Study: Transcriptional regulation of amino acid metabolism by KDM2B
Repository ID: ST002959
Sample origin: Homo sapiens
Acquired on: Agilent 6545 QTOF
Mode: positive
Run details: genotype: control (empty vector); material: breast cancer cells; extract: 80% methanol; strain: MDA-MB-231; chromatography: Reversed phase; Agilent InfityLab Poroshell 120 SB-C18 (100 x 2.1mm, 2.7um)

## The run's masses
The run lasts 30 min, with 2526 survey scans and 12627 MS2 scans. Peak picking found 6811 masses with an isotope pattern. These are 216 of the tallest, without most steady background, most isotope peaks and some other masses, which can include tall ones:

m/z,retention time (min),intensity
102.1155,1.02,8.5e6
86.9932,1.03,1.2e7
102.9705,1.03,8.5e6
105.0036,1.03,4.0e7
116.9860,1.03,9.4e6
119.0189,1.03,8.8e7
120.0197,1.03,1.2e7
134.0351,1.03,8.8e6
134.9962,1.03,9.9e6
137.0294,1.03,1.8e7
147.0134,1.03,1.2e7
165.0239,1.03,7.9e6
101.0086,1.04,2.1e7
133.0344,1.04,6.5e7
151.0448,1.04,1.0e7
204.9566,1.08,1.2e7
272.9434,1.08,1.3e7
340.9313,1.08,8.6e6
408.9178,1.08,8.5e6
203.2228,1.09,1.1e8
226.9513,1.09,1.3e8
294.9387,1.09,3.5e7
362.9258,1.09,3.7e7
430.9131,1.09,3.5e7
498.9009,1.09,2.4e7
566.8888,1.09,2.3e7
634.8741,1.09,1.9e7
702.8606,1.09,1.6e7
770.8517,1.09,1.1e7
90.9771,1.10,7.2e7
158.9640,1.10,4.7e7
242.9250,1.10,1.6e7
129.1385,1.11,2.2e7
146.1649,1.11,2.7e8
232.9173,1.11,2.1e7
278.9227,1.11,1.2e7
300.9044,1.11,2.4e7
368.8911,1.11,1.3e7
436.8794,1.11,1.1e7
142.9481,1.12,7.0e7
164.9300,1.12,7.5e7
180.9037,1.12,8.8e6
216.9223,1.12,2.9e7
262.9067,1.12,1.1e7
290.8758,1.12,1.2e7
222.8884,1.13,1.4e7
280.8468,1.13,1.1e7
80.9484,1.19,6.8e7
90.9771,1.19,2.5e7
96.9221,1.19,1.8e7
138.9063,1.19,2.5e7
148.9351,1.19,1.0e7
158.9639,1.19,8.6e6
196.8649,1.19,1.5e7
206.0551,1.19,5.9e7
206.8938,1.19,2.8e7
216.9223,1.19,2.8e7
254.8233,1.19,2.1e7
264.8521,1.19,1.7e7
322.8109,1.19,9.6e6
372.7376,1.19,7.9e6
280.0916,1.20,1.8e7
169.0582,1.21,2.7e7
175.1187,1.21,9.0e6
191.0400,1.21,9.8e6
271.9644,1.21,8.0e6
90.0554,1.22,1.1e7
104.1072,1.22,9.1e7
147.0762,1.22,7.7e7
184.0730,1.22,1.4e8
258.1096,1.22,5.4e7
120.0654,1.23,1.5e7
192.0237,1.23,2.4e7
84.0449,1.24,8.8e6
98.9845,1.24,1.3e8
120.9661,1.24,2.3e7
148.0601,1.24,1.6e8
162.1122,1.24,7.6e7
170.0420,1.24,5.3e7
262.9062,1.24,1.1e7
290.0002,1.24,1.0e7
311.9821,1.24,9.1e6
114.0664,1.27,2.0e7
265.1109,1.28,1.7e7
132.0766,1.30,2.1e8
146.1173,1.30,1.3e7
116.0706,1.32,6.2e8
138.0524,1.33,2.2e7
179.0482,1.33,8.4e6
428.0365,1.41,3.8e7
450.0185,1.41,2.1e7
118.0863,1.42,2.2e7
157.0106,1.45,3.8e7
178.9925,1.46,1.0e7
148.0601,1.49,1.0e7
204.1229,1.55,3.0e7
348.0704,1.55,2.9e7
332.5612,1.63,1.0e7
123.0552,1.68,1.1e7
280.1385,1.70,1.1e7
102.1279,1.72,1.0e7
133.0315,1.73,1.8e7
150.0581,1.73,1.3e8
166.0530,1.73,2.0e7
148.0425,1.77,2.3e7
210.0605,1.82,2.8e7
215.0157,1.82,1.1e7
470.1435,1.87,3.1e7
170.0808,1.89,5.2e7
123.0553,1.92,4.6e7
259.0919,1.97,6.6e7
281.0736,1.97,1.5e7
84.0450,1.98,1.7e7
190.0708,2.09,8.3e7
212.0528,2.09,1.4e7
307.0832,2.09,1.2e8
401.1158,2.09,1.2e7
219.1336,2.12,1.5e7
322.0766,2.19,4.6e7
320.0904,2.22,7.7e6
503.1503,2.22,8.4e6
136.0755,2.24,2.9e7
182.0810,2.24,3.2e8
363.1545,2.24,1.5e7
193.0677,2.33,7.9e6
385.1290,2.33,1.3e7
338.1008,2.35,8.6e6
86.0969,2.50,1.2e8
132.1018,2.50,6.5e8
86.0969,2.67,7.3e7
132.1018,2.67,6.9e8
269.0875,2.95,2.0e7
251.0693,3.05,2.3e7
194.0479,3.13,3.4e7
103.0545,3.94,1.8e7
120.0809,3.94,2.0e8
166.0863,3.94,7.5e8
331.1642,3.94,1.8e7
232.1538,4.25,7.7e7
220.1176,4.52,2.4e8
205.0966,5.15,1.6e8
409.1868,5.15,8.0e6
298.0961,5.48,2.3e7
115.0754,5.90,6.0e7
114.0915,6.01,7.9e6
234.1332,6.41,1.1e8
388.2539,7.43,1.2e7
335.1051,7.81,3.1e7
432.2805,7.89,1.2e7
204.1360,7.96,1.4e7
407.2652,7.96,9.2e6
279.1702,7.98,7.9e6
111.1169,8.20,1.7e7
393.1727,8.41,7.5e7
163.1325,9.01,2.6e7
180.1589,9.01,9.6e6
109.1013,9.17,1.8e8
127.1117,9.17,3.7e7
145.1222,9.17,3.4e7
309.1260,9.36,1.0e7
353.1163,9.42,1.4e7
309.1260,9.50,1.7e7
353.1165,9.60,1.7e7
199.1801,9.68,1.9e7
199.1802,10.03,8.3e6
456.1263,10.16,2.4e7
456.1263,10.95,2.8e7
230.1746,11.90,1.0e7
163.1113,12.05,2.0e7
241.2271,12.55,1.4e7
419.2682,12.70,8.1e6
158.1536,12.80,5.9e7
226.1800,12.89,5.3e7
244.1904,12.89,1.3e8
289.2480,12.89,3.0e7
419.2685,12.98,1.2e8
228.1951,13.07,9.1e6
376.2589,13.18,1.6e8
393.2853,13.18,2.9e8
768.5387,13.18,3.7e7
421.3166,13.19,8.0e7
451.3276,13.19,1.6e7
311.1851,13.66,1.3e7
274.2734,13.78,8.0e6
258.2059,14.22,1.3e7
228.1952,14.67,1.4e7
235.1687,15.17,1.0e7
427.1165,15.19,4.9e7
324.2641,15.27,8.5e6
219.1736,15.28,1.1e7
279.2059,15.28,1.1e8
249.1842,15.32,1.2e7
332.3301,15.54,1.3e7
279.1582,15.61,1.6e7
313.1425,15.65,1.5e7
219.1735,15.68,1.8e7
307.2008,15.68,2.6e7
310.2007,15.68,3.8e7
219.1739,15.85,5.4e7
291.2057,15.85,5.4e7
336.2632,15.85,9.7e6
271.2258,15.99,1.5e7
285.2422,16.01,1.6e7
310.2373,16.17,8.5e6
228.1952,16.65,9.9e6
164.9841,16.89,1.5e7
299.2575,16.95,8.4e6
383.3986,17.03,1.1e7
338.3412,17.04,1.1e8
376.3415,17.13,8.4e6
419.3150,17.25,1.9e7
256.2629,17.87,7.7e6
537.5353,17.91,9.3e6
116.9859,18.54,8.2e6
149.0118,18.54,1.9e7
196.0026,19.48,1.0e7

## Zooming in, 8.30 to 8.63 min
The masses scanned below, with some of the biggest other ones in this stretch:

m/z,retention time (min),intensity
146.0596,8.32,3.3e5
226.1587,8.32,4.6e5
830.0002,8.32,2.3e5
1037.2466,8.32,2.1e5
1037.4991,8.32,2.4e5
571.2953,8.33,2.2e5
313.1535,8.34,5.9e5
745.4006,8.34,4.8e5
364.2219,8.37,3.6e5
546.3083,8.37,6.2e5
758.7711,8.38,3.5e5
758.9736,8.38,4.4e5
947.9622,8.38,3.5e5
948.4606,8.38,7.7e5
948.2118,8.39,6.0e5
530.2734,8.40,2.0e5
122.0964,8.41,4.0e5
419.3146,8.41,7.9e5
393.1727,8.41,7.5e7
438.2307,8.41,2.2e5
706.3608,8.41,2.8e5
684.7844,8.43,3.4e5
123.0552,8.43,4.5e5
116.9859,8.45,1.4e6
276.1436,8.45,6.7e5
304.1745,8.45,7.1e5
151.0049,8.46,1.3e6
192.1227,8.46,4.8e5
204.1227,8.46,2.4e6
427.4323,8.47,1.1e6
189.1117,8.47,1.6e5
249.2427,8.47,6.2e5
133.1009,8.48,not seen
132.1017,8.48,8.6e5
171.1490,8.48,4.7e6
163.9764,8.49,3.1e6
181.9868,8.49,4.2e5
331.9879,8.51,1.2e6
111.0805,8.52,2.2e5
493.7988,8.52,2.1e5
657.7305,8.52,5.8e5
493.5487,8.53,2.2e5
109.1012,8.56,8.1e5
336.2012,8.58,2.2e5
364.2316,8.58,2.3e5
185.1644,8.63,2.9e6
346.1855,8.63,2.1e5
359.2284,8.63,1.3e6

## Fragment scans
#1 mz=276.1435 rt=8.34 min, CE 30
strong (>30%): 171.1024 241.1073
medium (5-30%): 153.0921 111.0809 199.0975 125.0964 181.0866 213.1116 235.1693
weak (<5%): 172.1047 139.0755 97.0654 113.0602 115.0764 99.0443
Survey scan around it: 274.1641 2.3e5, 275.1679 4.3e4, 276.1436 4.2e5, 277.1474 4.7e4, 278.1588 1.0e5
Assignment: C12H22NO6+; most likely C12H18O6 as [M+NH4]+. No structure assigned.

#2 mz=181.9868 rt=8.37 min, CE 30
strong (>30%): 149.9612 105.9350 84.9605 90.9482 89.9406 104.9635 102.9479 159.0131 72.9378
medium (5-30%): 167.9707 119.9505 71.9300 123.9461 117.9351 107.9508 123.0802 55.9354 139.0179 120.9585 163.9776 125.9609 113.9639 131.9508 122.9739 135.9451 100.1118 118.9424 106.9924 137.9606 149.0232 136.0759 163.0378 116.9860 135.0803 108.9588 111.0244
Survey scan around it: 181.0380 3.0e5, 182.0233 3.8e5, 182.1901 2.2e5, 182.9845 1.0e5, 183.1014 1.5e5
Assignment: Likely inorganic or metal-containing ion.

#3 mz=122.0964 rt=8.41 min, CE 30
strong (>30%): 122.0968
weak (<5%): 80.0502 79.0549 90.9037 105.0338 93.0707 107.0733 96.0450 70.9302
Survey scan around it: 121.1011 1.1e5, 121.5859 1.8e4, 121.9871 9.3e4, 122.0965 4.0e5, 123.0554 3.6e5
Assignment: Losses from the precursor: C3H6 to 80.0502. Fragments: 93.0707 C7H9+, 80.0502 C5H6N+, 79.0549 C6H7+. Best ion formula, uncertain: C8H12N+.

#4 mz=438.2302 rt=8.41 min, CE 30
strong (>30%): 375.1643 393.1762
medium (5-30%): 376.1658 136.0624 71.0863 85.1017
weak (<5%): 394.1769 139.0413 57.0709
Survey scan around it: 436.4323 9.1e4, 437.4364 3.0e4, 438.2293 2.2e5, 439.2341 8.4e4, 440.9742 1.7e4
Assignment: Small ions: 136.0624 C5H6N5+, 85.1017 C6H13+, 71.0863 C5H11+. Formula: undetermined. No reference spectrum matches.

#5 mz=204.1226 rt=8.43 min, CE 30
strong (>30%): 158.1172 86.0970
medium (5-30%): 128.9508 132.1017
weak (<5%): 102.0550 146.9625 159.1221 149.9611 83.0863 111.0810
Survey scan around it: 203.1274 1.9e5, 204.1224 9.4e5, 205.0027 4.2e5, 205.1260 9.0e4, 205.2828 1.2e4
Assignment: Losses from the precursor: CH2O2 to 158.1172. The ion is C9H18NO4+. Likely class: Carboxylic acids and derivatives. A better scan would help confirm this.

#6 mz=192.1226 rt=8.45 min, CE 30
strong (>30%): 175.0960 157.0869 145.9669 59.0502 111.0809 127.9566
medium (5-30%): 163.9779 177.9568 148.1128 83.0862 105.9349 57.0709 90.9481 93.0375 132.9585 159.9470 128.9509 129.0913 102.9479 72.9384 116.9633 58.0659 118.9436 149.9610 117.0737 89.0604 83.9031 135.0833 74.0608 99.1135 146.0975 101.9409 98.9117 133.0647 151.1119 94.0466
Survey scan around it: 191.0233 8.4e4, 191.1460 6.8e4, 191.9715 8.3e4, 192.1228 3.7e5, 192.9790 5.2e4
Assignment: Losses from the precursor: NH3 to 175.0960, H2O + NH3 to 157.0869. Best ion formula, uncertain: C8H18NO4+. This spectrum alone may not be enough to confirm it.

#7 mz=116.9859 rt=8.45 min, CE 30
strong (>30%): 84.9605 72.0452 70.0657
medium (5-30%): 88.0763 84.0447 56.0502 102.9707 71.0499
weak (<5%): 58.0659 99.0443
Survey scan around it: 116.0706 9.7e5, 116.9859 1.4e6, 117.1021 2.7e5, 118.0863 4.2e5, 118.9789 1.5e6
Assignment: Losses from the precursor: CH4O to 84.9605. Formula: undetermined. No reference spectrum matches.

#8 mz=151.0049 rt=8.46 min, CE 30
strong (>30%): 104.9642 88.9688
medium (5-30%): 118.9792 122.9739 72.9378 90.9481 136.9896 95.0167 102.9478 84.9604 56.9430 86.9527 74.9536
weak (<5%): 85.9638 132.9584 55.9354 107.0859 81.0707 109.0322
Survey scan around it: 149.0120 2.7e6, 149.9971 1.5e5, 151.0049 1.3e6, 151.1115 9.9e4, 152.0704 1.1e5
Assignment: Likely inorganic or metal-containing ion.

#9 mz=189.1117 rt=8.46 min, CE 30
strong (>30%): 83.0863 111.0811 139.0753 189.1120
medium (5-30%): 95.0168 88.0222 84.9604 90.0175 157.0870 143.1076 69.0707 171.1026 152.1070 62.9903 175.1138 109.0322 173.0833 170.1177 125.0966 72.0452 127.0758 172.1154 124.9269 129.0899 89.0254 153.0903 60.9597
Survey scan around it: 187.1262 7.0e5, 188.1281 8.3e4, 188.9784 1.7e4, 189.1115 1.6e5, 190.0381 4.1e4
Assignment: Peaks explained: 139.0753 C8H11O2+, 111.0811 C7H11O+, 83.0863 C6H11+. C9H17O4+; most likely C9H16O4 as [M+H]+. No structure assigned.
Candidates for C9H16O4 [M+H]+, with the chance of each:
- Suberic acid monomethyl ester, COC(=O)CCCCCCC(=O)O (0.13)
- Azelaic acid, O=C(O)CCCCCCCC(=O)O (0.05)
- other (0.82)

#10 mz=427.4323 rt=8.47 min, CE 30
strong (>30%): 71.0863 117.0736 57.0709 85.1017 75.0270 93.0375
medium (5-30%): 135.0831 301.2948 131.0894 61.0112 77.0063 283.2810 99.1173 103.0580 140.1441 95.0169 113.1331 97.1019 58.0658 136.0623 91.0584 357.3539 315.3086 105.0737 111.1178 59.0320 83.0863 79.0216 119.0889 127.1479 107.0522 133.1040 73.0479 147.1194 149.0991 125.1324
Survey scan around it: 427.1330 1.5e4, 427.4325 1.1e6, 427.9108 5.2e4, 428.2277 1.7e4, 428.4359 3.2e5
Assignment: Small ions: 140.1441 C9H18N+, 113.1331 C8H17+, 99.1173 C7H15+, 85.1017 C6H13+, 71.0863 C5H11+. Formula: undetermined. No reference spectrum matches.

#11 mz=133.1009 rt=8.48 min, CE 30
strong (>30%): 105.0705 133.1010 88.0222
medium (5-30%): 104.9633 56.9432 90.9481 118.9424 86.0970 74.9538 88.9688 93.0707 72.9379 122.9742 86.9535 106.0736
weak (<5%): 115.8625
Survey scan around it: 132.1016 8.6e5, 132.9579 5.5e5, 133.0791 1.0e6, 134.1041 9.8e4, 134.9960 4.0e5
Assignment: Losses from the precursor: C2H4 to 105.0705. Small ions: 105.0705 C8H9+, 93.0707 C7H9+. Formula: undetermined. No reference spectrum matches.

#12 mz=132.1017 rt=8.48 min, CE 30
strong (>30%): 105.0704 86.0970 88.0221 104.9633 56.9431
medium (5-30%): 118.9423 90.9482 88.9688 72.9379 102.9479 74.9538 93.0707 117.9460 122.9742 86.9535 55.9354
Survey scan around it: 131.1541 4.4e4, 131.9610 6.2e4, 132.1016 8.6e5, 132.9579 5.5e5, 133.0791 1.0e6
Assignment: Losses from the precursor: CH2O2 to 86.0970. The ion is C6H14NO2+. Much of the strong signal is not assigned to this ion.

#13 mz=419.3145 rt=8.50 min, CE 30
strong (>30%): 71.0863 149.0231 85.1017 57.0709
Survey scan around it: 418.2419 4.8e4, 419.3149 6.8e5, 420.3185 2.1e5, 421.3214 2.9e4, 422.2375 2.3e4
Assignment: Small ions: 85.1017 C6H13+, 71.0863 C5H11+. Formula: undetermined. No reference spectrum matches.

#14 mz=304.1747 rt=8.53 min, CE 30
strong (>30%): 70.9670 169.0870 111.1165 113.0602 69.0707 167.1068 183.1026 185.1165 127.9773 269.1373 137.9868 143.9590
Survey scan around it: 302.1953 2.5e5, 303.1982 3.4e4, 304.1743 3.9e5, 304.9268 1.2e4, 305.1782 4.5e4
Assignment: Best ion formula, uncertain: C14H26NO6+. A better scan would help confirm this.

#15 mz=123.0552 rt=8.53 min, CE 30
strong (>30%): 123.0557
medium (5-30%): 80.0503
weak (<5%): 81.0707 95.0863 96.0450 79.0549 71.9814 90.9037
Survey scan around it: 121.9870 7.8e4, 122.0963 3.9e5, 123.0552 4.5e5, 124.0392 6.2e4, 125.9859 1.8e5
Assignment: Losses from the precursor: HCN to 96.0450, HNCO to 80.0503. [M+H]+ of C6H6N2O, probably Nicotinamide, NC(=O)c1cccnc1.

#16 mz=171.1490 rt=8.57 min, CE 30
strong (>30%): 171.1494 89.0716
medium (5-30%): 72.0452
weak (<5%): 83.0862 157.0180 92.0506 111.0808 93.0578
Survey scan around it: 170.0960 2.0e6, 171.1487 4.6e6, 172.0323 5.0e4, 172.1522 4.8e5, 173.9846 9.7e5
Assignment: Assigned ions: 89.0716 C3H9N2O+, 72.0452 C3H6NO+. Tentatively 3-Cyclohexyl-1,1-dimethylurea, CN(C)C(=O)NC1CCCCC1 (C9H18N2O, [M+H]+).
Candidates for C9H18N2O [M+H]+, with the chance of each:
- 3-Cyclohexyl-1,1-dimethylurea, CN(C)C(=O)NC1CCCCC1 (0.65)
- other (0.35)

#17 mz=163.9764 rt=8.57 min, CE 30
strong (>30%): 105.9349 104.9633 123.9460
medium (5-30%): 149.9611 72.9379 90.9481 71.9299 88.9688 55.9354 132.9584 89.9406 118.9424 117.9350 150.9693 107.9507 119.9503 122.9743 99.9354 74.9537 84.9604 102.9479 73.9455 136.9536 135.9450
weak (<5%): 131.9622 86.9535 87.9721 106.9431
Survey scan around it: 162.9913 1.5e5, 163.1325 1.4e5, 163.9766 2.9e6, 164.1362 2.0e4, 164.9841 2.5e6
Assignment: Likely inorganic or metal-containing ion.

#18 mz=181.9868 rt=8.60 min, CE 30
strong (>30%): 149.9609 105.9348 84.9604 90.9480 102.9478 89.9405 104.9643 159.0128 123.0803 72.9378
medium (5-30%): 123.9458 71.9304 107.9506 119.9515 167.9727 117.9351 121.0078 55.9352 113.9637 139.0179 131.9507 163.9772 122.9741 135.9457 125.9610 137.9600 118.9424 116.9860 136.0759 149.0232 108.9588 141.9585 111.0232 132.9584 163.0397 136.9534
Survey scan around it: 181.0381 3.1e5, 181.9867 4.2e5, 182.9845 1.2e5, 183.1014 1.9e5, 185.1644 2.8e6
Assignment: Likely inorganic or metal-containing ion.

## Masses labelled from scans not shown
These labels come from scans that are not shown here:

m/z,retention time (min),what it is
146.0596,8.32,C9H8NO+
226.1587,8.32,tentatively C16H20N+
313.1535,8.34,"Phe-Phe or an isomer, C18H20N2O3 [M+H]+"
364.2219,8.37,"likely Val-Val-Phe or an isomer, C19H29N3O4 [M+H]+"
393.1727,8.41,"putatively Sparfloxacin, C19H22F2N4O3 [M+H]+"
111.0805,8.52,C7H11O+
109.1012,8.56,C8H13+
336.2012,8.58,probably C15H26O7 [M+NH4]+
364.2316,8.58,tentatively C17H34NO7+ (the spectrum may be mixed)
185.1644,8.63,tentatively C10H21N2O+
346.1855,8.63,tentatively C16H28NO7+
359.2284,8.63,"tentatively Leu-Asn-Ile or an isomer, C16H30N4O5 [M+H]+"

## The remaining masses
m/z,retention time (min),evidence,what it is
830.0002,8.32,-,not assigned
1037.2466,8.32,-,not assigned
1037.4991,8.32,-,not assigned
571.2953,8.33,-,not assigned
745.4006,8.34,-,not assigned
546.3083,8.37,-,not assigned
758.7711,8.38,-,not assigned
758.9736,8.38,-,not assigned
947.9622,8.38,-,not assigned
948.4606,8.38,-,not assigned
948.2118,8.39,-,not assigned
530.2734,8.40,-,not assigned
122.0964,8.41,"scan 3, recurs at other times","tentatively C8H12N+ (perhaps background, or a peak's tail)"
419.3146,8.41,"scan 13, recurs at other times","not assigned (perhaps background, or a peak's tail)"
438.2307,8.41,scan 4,not assigned
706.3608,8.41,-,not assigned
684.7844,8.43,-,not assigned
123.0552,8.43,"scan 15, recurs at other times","likely Nicotinamide, C6H6N2O [M+H]+ (perhaps background, or a peak's tail)"
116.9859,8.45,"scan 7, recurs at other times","not assigned (perhaps background, or a peak's tail)"
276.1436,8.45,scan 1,probably C12H18O6 [M+NH4]+
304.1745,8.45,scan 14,tentatively C14H26NO6+
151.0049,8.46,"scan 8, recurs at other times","probably an inorganic or metal-containing ion (perhaps background, or a peak's tail)"
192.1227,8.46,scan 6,tentatively C8H18NO4+
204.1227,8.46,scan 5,probably C9H18NO4+
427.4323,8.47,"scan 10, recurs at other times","not assigned (perhaps background, or a peak's tail)"
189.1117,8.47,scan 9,probably C9H16O4 [M+H]+
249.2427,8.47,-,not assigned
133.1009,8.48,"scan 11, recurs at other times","not assigned (perhaps background, or a peak's tail)"
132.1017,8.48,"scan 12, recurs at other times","probably C6H14NO2+ (the spectrum may be mixed) (perhaps background, or a peak's tail)"
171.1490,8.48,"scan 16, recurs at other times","tentatively 3-Cyclohexyl-1,1-dimethylurea, C9H18N2O [M+H]+ (perhaps background, or a peak's tail)"
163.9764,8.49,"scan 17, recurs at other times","probably an inorganic or metal-containing ion (perhaps background, or a peak's tail)"
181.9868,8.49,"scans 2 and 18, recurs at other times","probably an inorganic or metal-containing ion (perhaps background, or a peak's tail)"
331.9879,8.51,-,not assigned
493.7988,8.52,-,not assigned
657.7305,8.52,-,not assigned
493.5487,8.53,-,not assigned